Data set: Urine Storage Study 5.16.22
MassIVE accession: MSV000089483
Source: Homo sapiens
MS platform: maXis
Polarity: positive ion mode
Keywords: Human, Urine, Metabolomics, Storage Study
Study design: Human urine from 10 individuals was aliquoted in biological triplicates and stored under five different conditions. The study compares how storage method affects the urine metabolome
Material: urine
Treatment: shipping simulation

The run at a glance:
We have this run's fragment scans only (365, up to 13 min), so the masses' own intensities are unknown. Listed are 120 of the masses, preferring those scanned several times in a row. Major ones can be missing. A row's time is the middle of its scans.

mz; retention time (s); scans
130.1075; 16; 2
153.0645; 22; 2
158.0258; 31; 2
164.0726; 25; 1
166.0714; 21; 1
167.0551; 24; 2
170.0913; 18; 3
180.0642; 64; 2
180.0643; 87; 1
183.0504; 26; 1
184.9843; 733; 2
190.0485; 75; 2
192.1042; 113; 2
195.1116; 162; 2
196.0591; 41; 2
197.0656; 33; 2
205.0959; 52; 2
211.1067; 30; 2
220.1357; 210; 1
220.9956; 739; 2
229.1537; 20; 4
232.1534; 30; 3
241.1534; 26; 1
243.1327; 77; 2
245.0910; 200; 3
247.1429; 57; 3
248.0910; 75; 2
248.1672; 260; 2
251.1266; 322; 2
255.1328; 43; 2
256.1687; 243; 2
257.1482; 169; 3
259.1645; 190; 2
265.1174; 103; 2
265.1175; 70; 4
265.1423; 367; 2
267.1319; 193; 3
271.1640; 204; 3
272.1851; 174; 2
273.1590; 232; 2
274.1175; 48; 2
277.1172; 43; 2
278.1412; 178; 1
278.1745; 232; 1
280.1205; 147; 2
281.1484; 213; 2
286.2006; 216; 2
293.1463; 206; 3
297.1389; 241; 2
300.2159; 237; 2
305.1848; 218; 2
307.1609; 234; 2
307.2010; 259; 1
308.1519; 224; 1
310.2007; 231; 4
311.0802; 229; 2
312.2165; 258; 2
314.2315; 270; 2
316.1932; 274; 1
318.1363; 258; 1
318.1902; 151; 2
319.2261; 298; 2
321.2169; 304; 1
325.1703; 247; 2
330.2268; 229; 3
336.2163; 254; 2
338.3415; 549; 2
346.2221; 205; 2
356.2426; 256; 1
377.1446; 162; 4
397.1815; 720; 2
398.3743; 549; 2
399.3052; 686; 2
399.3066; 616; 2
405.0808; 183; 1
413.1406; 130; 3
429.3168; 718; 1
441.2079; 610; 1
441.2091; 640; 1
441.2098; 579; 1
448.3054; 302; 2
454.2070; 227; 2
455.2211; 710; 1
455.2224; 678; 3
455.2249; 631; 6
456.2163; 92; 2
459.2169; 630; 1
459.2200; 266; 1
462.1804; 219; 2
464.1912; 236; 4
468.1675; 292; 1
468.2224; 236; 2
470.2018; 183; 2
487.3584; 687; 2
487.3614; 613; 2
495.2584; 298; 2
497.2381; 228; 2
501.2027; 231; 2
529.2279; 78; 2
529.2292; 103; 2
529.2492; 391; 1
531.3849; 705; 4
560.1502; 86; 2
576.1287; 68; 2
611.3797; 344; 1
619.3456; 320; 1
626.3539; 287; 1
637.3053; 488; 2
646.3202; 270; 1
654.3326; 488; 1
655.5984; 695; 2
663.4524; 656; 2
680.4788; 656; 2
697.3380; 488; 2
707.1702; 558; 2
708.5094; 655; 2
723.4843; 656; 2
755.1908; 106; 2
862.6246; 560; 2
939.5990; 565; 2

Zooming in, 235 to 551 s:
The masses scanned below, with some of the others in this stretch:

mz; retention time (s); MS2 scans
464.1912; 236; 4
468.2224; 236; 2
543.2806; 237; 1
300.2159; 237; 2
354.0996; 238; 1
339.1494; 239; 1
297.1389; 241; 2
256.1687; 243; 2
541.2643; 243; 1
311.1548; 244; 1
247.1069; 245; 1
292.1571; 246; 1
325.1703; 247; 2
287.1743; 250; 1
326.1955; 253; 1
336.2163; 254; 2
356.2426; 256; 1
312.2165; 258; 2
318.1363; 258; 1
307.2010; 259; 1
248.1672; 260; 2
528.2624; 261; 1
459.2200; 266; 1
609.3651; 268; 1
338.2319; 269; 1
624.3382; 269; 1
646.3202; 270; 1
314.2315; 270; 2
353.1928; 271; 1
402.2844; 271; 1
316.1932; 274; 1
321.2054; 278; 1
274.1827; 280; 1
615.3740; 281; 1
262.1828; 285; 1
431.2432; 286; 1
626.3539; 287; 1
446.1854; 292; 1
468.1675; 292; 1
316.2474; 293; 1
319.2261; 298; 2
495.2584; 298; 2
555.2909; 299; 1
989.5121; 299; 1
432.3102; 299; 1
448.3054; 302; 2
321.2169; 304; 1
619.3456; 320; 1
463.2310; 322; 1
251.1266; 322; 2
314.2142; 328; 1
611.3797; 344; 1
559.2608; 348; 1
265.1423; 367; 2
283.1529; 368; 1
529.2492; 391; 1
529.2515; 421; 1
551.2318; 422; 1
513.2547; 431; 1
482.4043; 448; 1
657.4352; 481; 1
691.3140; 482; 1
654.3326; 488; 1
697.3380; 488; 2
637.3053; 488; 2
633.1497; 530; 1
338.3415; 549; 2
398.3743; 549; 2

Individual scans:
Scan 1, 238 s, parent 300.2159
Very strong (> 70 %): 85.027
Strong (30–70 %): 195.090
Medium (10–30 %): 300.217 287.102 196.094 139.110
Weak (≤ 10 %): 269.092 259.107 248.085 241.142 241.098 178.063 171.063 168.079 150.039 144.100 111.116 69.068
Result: Lipid: CAR 9:1 (C16H29NO4, [M+H]+). Double-bond position and branching are not determined.
Fragment ions:
  m/z 69.068 C5H9+
  m/z 85.027 C4H5O2+
  m/z 111.116 C8H15+ (C8H15NO4 lost)
  m/z 139.110 C9H15O+ (C7H15NO3 lost)
  m/z 171.063 C8H11O4+ (C8H19N lost)
  m/z 241.142 C13H21O4+ (C3H9N lost)
  m/z 300.217 precursor

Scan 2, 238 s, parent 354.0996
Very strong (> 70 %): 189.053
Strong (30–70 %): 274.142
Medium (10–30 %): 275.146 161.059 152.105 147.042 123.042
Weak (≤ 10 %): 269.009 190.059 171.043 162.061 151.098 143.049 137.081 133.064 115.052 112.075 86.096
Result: Likely formula C16H19NO6S ([M+H]+, ion C16H20NO6S+). Estimated probability 1.00.
Ranked candidates for C16H19NO6S [M+H]+:
  O=C(C=CC=Cc1ccc(O)c(OS(=O)(=O)O)c1)N1CCCCC1 (in silico) (8%)
  O=C(C=CC=Cc1ccc(OS(=O)(=O)O)c(O)c1)N1CCCCC1 (in silico) (7%)
  none of these (85%)
Fragment ions:
  m/z 86.096 C5H12N+
  m/z 112.075 C6H10NO+
  m/z 123.042 C7H7O2+
  m/z 133.064 C9H9O+
  m/z 143.049 C10H7O+
  m/z 147.042 C9H7O2+
  m/z 152.105 C9H14NO+
  m/z 161.059 C10H9O2+ (C6H11NO4S lost)
  m/z 171.043 C11H7O2+ (C5H13NO4S lost)
  m/z 189.053 C11H9O3+ (C5H11NO3S lost)
  m/z 274.142 C16H20NO3+ (SO3 lost)

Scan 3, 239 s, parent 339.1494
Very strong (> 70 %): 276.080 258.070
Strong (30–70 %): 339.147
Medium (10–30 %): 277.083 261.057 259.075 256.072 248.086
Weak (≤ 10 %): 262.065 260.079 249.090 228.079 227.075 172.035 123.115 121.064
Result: [M+H]+ of C20H19FN2O2; best candidate, uncertain: CN(C)CCCC1(c2ccc(F)cc2)OC(=O)c2cc(C#N)ccc21. Estimated probability 0.54.
Ranked candidates for C20H19FN2O2 [M+H]+:
  CN(C)CCCC1(c2ccc(F)cc2)OC(=O)c2cc(C#N)ccc21 (54%)
  none of these (46%)
Fragment ions:
  m/z 123.115 C9H15+
  m/z 248.086 C17H11FN+ (C3H9NO2 lost)
  m/z 258.070 C18H9FN+
  m/z 261.057 C17H8FNO+•
  m/z 262.065 C17H9FNO+
  m/z 276.080 C18H11FNO+
  m/z 339.147 precursor

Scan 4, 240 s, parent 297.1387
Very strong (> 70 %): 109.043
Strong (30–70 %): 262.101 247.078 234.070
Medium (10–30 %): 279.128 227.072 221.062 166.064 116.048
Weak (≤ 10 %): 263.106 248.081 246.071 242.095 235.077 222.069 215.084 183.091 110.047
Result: Didesmethyl-citalopram, C18H17FN2O, [M+H]+, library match (level 2). SMILES N#Cc1ccc2c(c1)COC2(CCCN)c1ccc(F)cc1.
Fragment ions:
  m/z 109.043 C7H6F+ fluorobenzyl
  m/z 116.048 C8H6N+ (C10H12FNO lost)
  m/z 166.064 C12H8N+ (C6H10FNO lost)
  m/z 221.062 C15H8FN+•
  m/z 222.069 C15H9FN+ (C3H9NO lost)
  m/z 227.072 C14H10FNO+•
  m/z 234.070 C16H9FN+
  m/z 242.095 C15H13FNO+ (C3H5N lost)
  m/z 247.078 C17H10FN+•
  m/z 262.101 C18H13FN+ (H2O + NH3 lost)
  m/z 279.128 C18H16FN2+ (H2O lost)

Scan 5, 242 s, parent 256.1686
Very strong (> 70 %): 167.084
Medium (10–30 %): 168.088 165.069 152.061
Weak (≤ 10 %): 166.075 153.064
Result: The ion is C17H22NO+. Estimated probability 1.00. Likely class: Benzene and substituted derivatives.
Fragment ions:
  m/z 152.061 C12H8+•
  m/z 167.084 C13H11+ (C4H11NO lost)

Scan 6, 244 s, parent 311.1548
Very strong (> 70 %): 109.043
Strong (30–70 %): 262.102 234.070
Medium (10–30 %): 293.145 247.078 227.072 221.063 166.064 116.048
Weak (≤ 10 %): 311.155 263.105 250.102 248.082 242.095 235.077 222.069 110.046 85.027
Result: Putatively N-desmethyl-citalopram (C19H19FN2O, [M+H]+): CNCCCC1(c2ccc(F)cc2)OCc2cc(C#N)ccc21.
Fragment ions:
  m/z 109.043 C7H6F+ fluorobenzyl
  m/z 116.048 C8H6N+ (C11H14FNO lost)
  m/z 221.063 C15H8FN+•
  m/z 222.069 C15H9FN+ (C4H11NO lost)
  m/z 227.072 C14H10FNO+•
  m/z 234.070 C16H9FN+
  m/z 242.095 C15H13FNO+ (C4H7N lost)
  m/z 247.078 C17H10FN+•
  m/z 250.102 C17H13FN+ (C2H7NO lost)
  m/z 311.155 precursor

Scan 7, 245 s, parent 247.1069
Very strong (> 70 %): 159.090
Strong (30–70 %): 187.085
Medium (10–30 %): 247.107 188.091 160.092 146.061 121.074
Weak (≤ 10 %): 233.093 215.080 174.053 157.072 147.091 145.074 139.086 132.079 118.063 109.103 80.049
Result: Likely formula C13H14N2O3 ([M+H]+, ion C13H15N2O3+). Estimated probability 0.95.
Fragment ions:
  m/z 80.049 C5H6N+ (C8H9NO3 lost)
  m/z 118.063 C8H8N+ (C5H7NO3 lost)
  m/z 132.079 C9H10N+ (C4H5NO3 lost)
  m/z 139.086 C7H11N2O+ (C6H4O2 lost)
  m/z 145.074 C9H9N2+ (C4H6O3 lost)
  m/z 147.091 C9H11N2+ (C4H4O3 lost)
  m/z 159.090 C10H11N2+ (C3H4O3 lost)
  m/z 174.053 C10H8NO2+ (C3H7NO lost)
  m/z 187.085 C11H11N2O+ (C2H4O2 lost)
  m/z 215.080 C12H11N2O2+ (CH4O lost)
  m/z 247.107 precursor

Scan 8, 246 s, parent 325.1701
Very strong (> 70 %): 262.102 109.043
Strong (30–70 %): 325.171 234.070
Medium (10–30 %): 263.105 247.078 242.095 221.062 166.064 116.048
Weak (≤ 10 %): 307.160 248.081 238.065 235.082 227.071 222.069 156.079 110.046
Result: Neutral formula C20H21FN2O ([M+H]+); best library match Citalopram, SMILES CN(C)CCCC1(c2ccc(F)cc2)OCc2cc(C#N)ccc21. Compound class: Benzenoids / Benzene and substituted derivatives.
Fragment ions:
  m/z 109.043 C7H6F+ fluorobenzyl
  m/z 116.048 C8H6N+
  m/z 156.079 C11H10N+ (C9H12FNO lost)
  m/z 166.064 C12H8N+ (C8H14FNO lost)
  m/z 221.062 C15H8FN+•
  m/z 222.069 C15H9FN+ (C5H13NO lost)
  m/z 238.065 C15H9FNO+ (*C1(c2ccc(F)cc2)OCc2cc(C#N)ccc21)
  m/z 242.095 C15H13FNO+ (C5H9N lost)
  m/z 247.078 C17H10FN+•
  m/z 262.102 C18H13FN+
  m/z 325.171 precursor

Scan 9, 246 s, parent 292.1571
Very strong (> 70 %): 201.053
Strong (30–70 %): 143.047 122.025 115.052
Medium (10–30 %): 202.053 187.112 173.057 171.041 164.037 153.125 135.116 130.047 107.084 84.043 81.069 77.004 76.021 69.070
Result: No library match. Formula: undetermined. By mass alone: 135.116 C10H15+, 107.084 C8H11+, 84.043 C4H6NO+, 81.069 C6H9+, 69.070 C5H9+.

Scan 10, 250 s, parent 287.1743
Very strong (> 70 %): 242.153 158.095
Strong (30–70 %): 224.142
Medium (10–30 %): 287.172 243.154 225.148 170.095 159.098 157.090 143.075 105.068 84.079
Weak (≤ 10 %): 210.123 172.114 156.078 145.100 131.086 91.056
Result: The ion is C17H23N2O2+. Estimated probability 0.99. Likely class: Carboxylic acids and derivatives.
Fragment ions:
  m/z 84.079 C5H10N+
  m/z 105.068 C8H9+ (C9H14N2O2 lost)
  m/z 145.100 C11H13+ (C6H10N2O2 lost)
  m/z 158.095 C11H12N+ (C6H11NO2 lost)
  m/z 170.095 C12H12N+ (C5H11NO2 lost)
  m/z 224.142 C16H18N+ (CH5NO2 lost)
  m/z 225.148 C16H19N+•
  m/z 242.153 C16H20NO+ (CH3NO lost)
  m/z 287.172 precursor

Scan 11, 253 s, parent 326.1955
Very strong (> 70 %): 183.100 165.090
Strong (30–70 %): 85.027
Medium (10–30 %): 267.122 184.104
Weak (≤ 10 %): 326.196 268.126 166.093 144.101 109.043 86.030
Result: Fragments are those of a acylcarnitine. Mass fits CAR 10:3;O, C17H27NO5, as [M+H]+. The places of the oxygens and of any double bond are not determined.
Fragment ions:
  m/z 85.027 C4H5O2+
  m/z 144.101 C7H14NO2+ (C10H14O3 lost)
  m/z 165.090 C10H13O2+ (C7H15NO3 lost)
  m/z 183.100 C10H15O3+ (C7H13NO2 lost)
  m/z 267.122 C14H19O5+ (C3H9N lost)
  m/z 326.196 precursor

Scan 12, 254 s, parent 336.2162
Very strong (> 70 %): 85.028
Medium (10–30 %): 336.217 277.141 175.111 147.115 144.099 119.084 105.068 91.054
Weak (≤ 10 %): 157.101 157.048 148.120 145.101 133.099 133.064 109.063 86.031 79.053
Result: The ion is C19H30NO4+. Estimated probability 1.00. Likely class: Fatty Acyls.
Fragment ions:
  m/z 79.053 C6H7+
  m/z 85.028 C4H5O2+
  m/z 91.054 C7H7+
  m/z 105.068 C8H9+
  m/z 119.084 C9H11+
  m/z 133.064 C9H9O+
  m/z 147.115 C11H15+ (C8H15NO4 lost)
  m/z 157.048 C7H9O4+ (C12H21N lost)
  m/z 157.101 C12H13+ (C7H17NO4 lost)
  m/z 175.111 C12H15O+ (C7H15NO3 lost)
  m/z 277.141 C16H21O4+ (C3H9N lost)
  m/z 336.217 precursor

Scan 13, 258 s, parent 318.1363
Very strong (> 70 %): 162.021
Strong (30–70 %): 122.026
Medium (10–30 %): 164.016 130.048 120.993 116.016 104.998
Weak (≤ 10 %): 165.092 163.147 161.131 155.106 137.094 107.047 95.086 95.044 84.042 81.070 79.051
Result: Ion formula probably C14H24NO5S+. Estimated probability 0.69. Likely class: Carboxylic acids and derivatives.
Fragment ions:
  m/z 81.070 C6H9+
  m/z 116.016 C4H6NOS+
  m/z 122.026 C3H8NO2S+ (C11H16O3 lost)
  m/z 130.048 C5H8NO3+ (C9H16O2S lost)
  m/z 155.106 C9H15O2+ (C5H9NO3S lost)
  m/z 161.131 C12H17+ (C2H7NO5S lost)
  m/z 162.021 C5H8NO3S+ (C9H16O2 lost)
  m/z 163.147 C12H19+ (C2H5NO5S lost)
  m/z 165.092 C7H17O2S+ (C7H7NO3 lost)

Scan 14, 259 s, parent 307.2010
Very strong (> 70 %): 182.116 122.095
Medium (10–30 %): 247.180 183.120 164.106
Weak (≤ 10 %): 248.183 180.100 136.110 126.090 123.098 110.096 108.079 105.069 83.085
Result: Ion formula probably C17H27N2O3+. Estimated probability 0.51.
Fragment ions:
  m/z 83.085 C6H11+
  m/z 122.095 C8H12N+ (C9H15NO3 lost)
  m/z 126.090 C7H12NO+ (C10H15NO2 lost)
  m/z 136.110 C9H14N+ (C8H13NO3 lost)
  m/z 164.106 C10H14NO+ (C7H13NO2 lost)
  m/z 182.116 C10H16NO2+ (C7H11NO lost)

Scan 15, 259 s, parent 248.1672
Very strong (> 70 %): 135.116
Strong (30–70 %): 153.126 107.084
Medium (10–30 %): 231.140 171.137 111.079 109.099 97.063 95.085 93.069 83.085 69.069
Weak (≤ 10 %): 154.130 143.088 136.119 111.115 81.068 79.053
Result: The ion is C12H26NO2S+. Another ion of the same compound would help confirm this. Estimated probability 0.97.
Fragment ions:
  m/z 69.069 C5H9+ (C7H17NO2S lost)
  m/z 79.053 C6H7+
  m/z 81.068 C6H9+
  m/z 83.085 C6H11+ (C6H15NO2S lost)
  m/z 93.069 C7H9+
  m/z 95.085 C7H11+
  m/z 97.063 C6H9O+
  m/z 107.084 C8H11+
  m/z 109.099 C8H13+
  m/z 111.079 C7H11O+
  m/z 111.115 C8H15+ (C4H11NO2S lost)
  m/z 135.116 C10H15+
  m/z 143.088 C8H15S+ (C4H11NO2 lost)
  m/z 153.126 C10H17O+
  m/z 171.137 C10H19O2+ (C2H7NS lost)
  m/z 231.140 C12H23O2S+ (NH3 lost)

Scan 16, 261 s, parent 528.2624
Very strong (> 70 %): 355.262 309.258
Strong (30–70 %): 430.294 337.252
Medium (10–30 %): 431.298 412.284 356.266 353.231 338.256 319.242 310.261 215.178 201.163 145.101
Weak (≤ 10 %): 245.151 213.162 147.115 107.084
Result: Likely formula C26H41NO8S ([M+H]+, ion C26H42NO8S+). Estimated probability 0.81. Likely class: Steroids and steroid derivatives.
Ranked candidates for C26H41NO8S [M+H]+:
  CC(CCC(=O)NCC(=O)O)C1CCC2C3CCC4CC(OS(=O)(=O)O)CCC4(C)C3CC(=O)C12C (in silico) (12%)
  none of these (88%)
Fragment ions:
  m/z 145.101 C11H13+
  m/z 147.115 C11H15+
  m/z 201.163 C15H21+
  m/z 213.162 C16H21+
  m/z 215.178 C16H23+
  m/z 245.151 C16H21O2+
  m/z 309.258 C20H37S+
  m/z 319.242 C21H35S+
  m/z 337.252 C21H37OS+ (C5H5NO7 lost)
  m/z 355.262 C21H39O2S+ (C5H3NO6 lost)
  m/z 412.284 C23H42NO3S+ (C3O5 lost)

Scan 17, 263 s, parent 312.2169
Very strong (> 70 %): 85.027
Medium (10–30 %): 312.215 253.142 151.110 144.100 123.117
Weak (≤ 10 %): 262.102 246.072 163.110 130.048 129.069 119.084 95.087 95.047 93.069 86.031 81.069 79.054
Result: Fragments are those of a acylcarnitine. Mass fits CAR 10:2, C17H29NO4, as [M+H]+.
Fragment ions:
  m/z 79.054 C6H7+
  m/z 81.069 C6H9+
  m/z 85.027 C4H5O2+
  m/z 93.069 C7H9+
  m/z 95.047 C6H7O+
  m/z 119.084 C9H11+ (C8H19NO4 lost)
  m/z 129.069 C10H9+
  m/z 130.048 C5H8NO3+ (C12H22O lost)
  m/z 144.100 C7H14NO2+ (C10H16O2 lost)
  m/z 151.110 C10H15O+ (C7H15NO3 lost)
  m/z 163.110 C11H15O+ (C6H15NO3 lost)
  m/z 253.142 C14H21O4+ (C3H9N lost)
  m/z 312.215 precursor

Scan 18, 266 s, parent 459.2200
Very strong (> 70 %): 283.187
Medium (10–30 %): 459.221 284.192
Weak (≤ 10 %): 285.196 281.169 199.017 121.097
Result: Likely formula C20H36O10 ([M+Na]+, ion C20H36NaO10+). Estimated probability 0.97. Likely class: Fatty Acyls.
Fragment ions:
  m/z 283.187 C16H27O4+ (C4H9NaO6 lost)
  m/z 459.221 precursor

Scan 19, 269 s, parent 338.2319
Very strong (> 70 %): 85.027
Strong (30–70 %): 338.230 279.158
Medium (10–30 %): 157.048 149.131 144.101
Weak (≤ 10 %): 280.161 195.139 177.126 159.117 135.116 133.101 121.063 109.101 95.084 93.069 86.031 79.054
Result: Level 3: CAR 12:3 | C19H31NO4 | [M+H]+. Double-bond position and branching are not determined.
Fragment ions:
  m/z 79.054 C6H7+
  m/z 85.027 C4H5O2+
  m/z 93.069 C7H9+
  m/z 95.084 C7H11+
  m/z 121.063 C8H9O+
  m/z 133.101 C10H13+
  m/z 135.116 C10H15+
  m/z 144.101 C7H14NO2+ (C12H18O2 lost)
  m/z 149.131 C11H17+ (C8H15NO4 lost)
  m/z 157.048 C7H9O4+ (C12H23N lost)
  m/z 177.126 C12H17O+ (C7H15NO3 lost)
  m/z 279.158 C16H23O4+ (C3H9N lost)
  m/z 338.230 precursor

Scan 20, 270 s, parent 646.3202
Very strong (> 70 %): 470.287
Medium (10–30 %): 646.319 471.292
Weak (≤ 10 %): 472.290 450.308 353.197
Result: Ion formula probably C32H49NNaO11+. Another ion of the same compound would help confirm this. Estimated probability 0.67.
Fragment ions:
  m/z 470.287 C28H40NO5+ (C4H9NaO6 lost)
  m/z 646.319 precursor

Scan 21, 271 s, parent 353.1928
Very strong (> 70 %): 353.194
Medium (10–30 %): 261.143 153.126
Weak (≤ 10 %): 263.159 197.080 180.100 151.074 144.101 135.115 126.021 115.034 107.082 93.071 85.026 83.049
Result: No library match. Formula: undetermined. By mass alone: 144.101 C7H14NO2+, 135.115 C10H15+, 83.049 C5H7O+.

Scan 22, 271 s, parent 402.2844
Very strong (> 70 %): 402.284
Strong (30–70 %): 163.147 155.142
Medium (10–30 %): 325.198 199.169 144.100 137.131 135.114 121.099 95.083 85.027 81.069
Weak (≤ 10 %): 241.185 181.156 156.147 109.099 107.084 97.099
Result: Likely formula C21H39NO6 ([M+H]+, ion C21H40NO6+). Estimated probability 0.88.
Fragment ions:
  m/z 81.069 C6H9+
  m/z 85.027 C4H5O2+
  m/z 97.099 C7H13+
  m/z 107.084 C8H11+
  m/z 121.099 C9H13+
  m/z 137.131 C10H17+
  m/z 144.100 C7H14NO2+
  m/z 155.142 C10H19O+
  m/z 163.147 C12H19+
  m/z 181.156 C12H21O+
  m/z 325.198 C18H29O5+
  m/z 402.284 precursor

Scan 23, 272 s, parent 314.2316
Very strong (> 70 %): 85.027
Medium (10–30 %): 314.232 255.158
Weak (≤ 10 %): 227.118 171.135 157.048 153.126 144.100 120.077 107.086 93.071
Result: Fragments are those of a acylcarnitine. Mass fits CAR 10:1, C17H31NO4, as [M+H]+. Double-bond position and branching are not determined.
Fragment ions:
  m/z 85.027 C4H5O2+
  m/z 144.100 C7H14NO2+ (C10H18O2 lost)
  m/z 153.126 C10H17O+ (C7H15NO3 lost)
  m/z 157.048 C7H9O4+ (C10H23N lost)
  m/z 314.232 precursor

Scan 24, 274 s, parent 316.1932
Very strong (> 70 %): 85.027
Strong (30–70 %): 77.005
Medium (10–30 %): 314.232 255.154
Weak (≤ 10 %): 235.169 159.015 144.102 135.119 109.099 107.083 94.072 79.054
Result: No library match. Candidate ion formulas, none certain: C16H30NO3S+, score 0.69. Top candidate: [M+H]+ of C16H29NO3S. If C16H30NO3S+: peaks explained: 235.169 C12H27O2S+, 144.102 C7H14NO2+, 85.027 C4H5O2+, 79.054 C6H7+, 77.005 C2H5OS+.

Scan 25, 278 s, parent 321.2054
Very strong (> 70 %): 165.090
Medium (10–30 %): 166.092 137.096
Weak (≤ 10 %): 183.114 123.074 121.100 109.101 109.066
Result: Ion formula probably C19H29O4+. Another ion of the same compound would help confirm this. Estimated probability 0.52.
Fragment ions:
  m/z 165.090 C10H13O2+ (C9H16O2 lost)

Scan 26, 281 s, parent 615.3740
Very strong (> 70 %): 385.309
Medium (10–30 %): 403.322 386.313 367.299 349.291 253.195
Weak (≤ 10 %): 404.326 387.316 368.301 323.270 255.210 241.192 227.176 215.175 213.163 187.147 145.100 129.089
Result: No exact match. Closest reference: Cholic acid glucuronide, CC(CCC(=O)O)C1CCC2C3C(O)CC4CC(OC5OC(C(=O)O)C(O)C(O)C5O)CCC4(C)C3CC(O)C12C ([M+H]+ 585.3269), shifted by +30.0470 (+C2H6). So [M+H]+ of C32H54O11. The formula is firmer than the structure.
Fragment ions:
  m/z 145.100 C11H13+
  m/z 187.147 C14H19+
  m/z 213.163 C16H21+
  m/z 227.176 C17H23+
  m/z 241.192 C18H25+
  m/z 255.210 C19H27+
  m/z 349.291 C19H41O5+
  m/z 385.309 C26H41O2+

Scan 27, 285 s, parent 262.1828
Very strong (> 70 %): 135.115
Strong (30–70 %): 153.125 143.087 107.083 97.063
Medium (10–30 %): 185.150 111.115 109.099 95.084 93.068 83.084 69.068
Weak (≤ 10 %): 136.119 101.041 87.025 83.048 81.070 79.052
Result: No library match. Candidate ion formulas, none certain: C13H28NO2S+, score 0.53. Top candidate: [M+H]+ of C13H27NO2S. If C13H28NO2S+: fragment formulas: 153.125 C10H17O+, 143.087 C8H15S+, 135.115 C10H15+, 109.099 C8H13+, 101.041 C5H9S+, 97.063 C6H9O+, 95.084 C7H11+, 93.068 C7H9+, 87.025 C4H7S+, 83.084 C6H11+, 83.048 C5H7O+.

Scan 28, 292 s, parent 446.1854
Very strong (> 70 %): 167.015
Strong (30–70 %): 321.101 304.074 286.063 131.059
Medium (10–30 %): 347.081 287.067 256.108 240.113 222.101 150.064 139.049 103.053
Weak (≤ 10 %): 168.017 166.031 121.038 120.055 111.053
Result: Likely formula C21H27N5O4S ([M+H]+, ion C21H28N5O4S+). Estimated probability 0.97. Likely class: Benzene and substituted derivatives.
Fragment ions:
  m/z 103.053 C8H7+
  m/z 120.055 C6H6N3+
  m/z 121.038 C6H5N2O+
  m/z 131.059 C8H7N2+
  m/z 139.049 C6H7N2O2+
  m/z 150.064 C7H8N3O+
  m/z 166.031 C8H8NOS+
  m/z 167.015 C8H7O2S+
  m/z 304.074 C16H16O4S+•
  m/z 321.101 C19H17N2OS+

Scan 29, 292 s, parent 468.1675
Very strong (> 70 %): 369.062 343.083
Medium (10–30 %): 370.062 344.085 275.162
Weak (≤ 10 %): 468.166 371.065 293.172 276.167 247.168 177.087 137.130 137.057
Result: Appears at about the same time as scan 28, and together they fit one molecule, C21H27N5O4S, as [M+H]+ there and [M+Na]+ here. That would make the ion C21H27N5NaO4S+.

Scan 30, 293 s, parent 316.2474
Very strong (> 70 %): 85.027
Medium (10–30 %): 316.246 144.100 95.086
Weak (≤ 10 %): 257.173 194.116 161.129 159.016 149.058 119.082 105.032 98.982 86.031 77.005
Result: [M+H]+ of CAR 10:0, C17H33NO4 (rule-based lipid annotation).
Fragment ions:
  m/z 85.027 C4H5O2+
  m/z 105.032 C7H5O+
  m/z 144.100 C7H14NO2+ (C10H20O2 lost)
  m/z 149.058 C9H9O2+
  m/z 257.173 C14H25O4+ (C3H9N lost)
  m/z 316.246 precursor

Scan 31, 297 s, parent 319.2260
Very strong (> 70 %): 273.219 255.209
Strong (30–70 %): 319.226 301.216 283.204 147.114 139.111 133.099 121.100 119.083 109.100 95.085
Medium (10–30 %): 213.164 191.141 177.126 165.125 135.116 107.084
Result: The ion is C20H31O3+. Estimated probability 1.00. Likely class: Prenol lipids.
Fragment ions:
  m/z 95.085 C7H11+
  m/z 107.084 C8H11+
  m/z 109.100 C8H13+
  m/z 121.100 C9H13+ (C11H18O3 lost)
  m/z 135.116 C10H15+ (C10H16O3 lost)
  m/z 139.111 C9H15O+ (C11H16O2 lost)
  m/z 165.125 C11H17O+ (C9H14O2 lost)
  m/z 177.126 C12H17O+ (C8H14O2 lost)
  m/z 191.141 C13H19O+ (C7H12O2 lost)
  m/z 255.209 C19H27+ (CH2O2 + H2O lost)
  m/z 273.219 C19H29O+ (CH2O2 lost)
  m/z 283.204 C20H27O+ (2 H2O lost)
  m/z 319.226 precursor

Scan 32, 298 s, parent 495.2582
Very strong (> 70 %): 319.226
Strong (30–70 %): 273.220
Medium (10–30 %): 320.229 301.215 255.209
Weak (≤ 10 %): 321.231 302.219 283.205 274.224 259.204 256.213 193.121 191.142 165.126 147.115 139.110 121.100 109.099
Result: Ion formula probably C26H39O9+. Another ion of the same compound would help confirm this.

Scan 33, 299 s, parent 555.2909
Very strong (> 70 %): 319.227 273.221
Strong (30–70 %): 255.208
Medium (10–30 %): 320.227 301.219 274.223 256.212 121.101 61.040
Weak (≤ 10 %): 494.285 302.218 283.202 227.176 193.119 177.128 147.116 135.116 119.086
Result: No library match. Formula: undetermined. By mass alone: 147.116 C11H15+, 135.116 C10H15+.

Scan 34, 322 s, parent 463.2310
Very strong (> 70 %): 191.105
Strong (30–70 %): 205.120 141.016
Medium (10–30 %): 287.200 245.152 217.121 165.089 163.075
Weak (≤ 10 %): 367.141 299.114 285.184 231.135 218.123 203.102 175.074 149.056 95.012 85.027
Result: The ion is C25H35O8+. Estimated probability 0.98.
Fragment ions:
  m/z 85.027 C4H5O2+
  m/z 95.012 C5H3O2+
  m/z 163.075 C10H11O2+
  m/z 165.089 C10H13O2+
  m/z 175.074 C11H11O2+
  m/z 191.105 C12H15O2+
  m/z 205.120 C13H17O2+
  m/z 217.121 C14H17O2+
  m/z 231.135 C15H19O2+
  m/z 245.152 C16H21O2+

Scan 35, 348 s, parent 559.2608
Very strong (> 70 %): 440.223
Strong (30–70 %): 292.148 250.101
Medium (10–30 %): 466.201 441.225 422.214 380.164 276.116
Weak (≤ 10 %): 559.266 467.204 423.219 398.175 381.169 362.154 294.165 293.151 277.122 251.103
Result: Likely formula C33H35FN2O5 ([M+H]+, ion C33H36FN2O5+). Estimated probability 1.00.
Fragment ions:
  m/z 250.101 C17H13FN+
  m/z 276.116 C19H15FN+
  m/z 292.148 C20H19FN+
  m/z 380.164 C23H23FNO3+ (C10H13NO2 lost)

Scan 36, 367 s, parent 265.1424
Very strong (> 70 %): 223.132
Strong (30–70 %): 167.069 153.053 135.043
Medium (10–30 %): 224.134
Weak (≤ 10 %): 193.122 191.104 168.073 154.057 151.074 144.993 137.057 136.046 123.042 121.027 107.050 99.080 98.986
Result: The ion is C15H21O4+. Estimated probability 1.00.
Fragment ions:
  m/z 121.027 C7H5O2+ (C8H16O2 lost)
  m/z 135.043 C8H7O2+ (C7H14O2 lost)
  m/z 151.074 C9H11O2+ (C6H10O2 lost)
  m/z 153.053 C8H9O3+ (C7H12O lost)
  m/z 167.069 C9H11O3+ (C6H10O lost)
  m/z 191.104 C12H15O2+ (C3H6O2 lost)
  m/z 223.132 C13H19O3+ (C2H2O lost)

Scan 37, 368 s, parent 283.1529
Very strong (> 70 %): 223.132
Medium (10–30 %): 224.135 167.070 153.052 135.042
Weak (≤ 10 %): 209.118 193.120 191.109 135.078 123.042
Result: Likely formula C15H22O5 ([M+H]+, ion C15H23O5+). Estimated probability 0.98.
Fragment ions:
  m/z 135.042 C8H7O2+ (C7H16O3 lost)
  m/z 153.052 C8H9O3+ (C7H14O2 lost)
  m/z 167.070 C9H11O3+ (C6H12O2 lost)
  m/z 223.132 C13H19O3+ (C2H4O2 lost)

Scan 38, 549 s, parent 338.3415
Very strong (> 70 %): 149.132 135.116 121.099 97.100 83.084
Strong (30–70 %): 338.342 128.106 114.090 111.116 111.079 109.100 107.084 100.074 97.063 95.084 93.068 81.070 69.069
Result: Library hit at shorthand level: FA 22:1 amide | C22H43NO | [M+H]+. Belongs to fatty acid amide.
Fragment ions:
  m/z 69.069 C5H9+
  m/z 81.070 C6H9+
  m/z 83.084 C6H11+
  m/z 95.084 C7H11+
  m/z 97.063 C6H9O+
  m/z 97.100 C7H13+
  m/z 100.074 C5H10NO+
  m/z 107.084 C8H11+
  m/z 109.100 C8H13+
  m/z 111.079 C7H11O+
  m/z 111.116 C8H15+
  m/z 114.090 C6H12NO+
  m/z 121.099 C9H13+
  m/z 128.106 C7H14NO+
  m/z 135.116 C10H15+
  m/z 338.342 precursor

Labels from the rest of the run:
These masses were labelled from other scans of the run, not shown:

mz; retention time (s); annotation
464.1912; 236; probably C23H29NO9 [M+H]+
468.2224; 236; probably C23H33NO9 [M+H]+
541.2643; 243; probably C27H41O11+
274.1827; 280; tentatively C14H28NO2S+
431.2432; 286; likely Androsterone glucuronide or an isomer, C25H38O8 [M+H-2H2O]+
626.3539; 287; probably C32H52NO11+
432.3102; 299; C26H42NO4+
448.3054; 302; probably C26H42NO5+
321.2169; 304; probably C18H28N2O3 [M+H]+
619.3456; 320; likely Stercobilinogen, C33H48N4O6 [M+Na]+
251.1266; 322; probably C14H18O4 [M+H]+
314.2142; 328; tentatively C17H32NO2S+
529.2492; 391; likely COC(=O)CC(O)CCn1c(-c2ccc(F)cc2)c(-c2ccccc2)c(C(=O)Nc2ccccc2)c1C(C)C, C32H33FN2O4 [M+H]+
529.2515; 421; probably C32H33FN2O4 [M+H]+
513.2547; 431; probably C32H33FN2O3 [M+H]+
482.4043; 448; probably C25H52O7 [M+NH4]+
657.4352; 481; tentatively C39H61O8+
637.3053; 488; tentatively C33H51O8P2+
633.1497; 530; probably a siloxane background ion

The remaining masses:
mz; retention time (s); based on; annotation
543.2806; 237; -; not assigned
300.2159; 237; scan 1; CAR 9:1, C16H29NO4 [M+H]+
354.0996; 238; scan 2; probably C16H19NO6S [M+H]+
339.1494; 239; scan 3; tentatively CN(C)CCCC1(c2ccc(F)cc2)OC(=O)c2cc(C#N)ccc21, C20H19FN2O2 [M+H]+
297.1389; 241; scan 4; putatively Didesmethyl-citalopram, C18H17FN2O [M+H]+
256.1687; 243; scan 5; C17H22NO+
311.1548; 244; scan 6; putatively N-desmethyl-citalopram, C19H19FN2O [M+H]+
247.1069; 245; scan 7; probably C13H14N2O3 [M+H]+
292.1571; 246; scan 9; not assigned
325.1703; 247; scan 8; putatively Citalopram, C20H21FN2O [M+H]+
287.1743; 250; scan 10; C17H23N2O2+
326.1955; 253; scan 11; CAR 10:3;O, C17H27NO5 [M+H]+
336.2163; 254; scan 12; C19H30NO4+
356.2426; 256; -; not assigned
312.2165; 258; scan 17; CAR 10:2, C17H29NO4 [M+H]+
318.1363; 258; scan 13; tentatively C14H24NO5S+
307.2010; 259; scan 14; tentatively C17H27N2O3+
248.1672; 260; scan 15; probably C12H26NO2S+
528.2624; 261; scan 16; probably C26H41NO8S [M+H]+
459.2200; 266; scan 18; probably C20H36O10 [M+Na]+
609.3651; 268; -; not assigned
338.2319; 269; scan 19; CAR 12:3, C19H31NO4 [M+H]+
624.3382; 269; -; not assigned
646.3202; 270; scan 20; tentatively C32H49NNaO11+
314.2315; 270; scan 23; CAR 10:1, C17H31NO4 [M+H]+
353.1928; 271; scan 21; not assigned
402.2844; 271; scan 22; probably C21H39NO6 [M+H]+
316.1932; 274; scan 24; not assigned
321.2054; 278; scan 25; tentatively C19H29O4+
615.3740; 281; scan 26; probably C32H54O11 [M+H]+
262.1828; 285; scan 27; not assigned
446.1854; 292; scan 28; probably C21H27N5O4S [M+H]+
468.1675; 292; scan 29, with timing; probably [M+Na]+ of the molecule that gives 446.1854 (C21H27N5O4S)
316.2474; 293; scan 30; CAR 10:0, C17H33NO4 [M+H]+
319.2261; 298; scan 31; C20H31O3+
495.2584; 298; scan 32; tentatively C26H39O9+
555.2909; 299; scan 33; not assigned
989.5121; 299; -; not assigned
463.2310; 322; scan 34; C25H35O8+
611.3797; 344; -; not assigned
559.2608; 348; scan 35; probably C33H35FN2O5 [M+H]+
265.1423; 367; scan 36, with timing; probably [M+H-H2O]+ of the molecule that gives 283.1529 (C15H22O5)
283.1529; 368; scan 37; probably C15H22O5 [M+H]+
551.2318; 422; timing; probably [M+Na]+ of the molecule that gives 529.2515 (C32H33FN2O4)
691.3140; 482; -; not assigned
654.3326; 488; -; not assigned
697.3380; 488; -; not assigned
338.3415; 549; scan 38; putatively FA 22:1 amide, C22H43NO [M+H]+, usually a lab contaminant
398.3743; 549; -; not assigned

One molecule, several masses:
- At 292 s, 2 masses probably come from one molecule, C21H27N5O4S: 446.1854 [M+H]+ and 468.1675 [M+Na]+.
- At 368 s, 2 masses probably come from one molecule, C15H22O5: 283.1529 [M+H]+ and 265.1423 [M+H-H2O]+.
- At 421 s, 2 masses probably come from one molecule, C32H33FN2O4: 529.2515 [M+H]+ and 551.2318 [M+Na]+.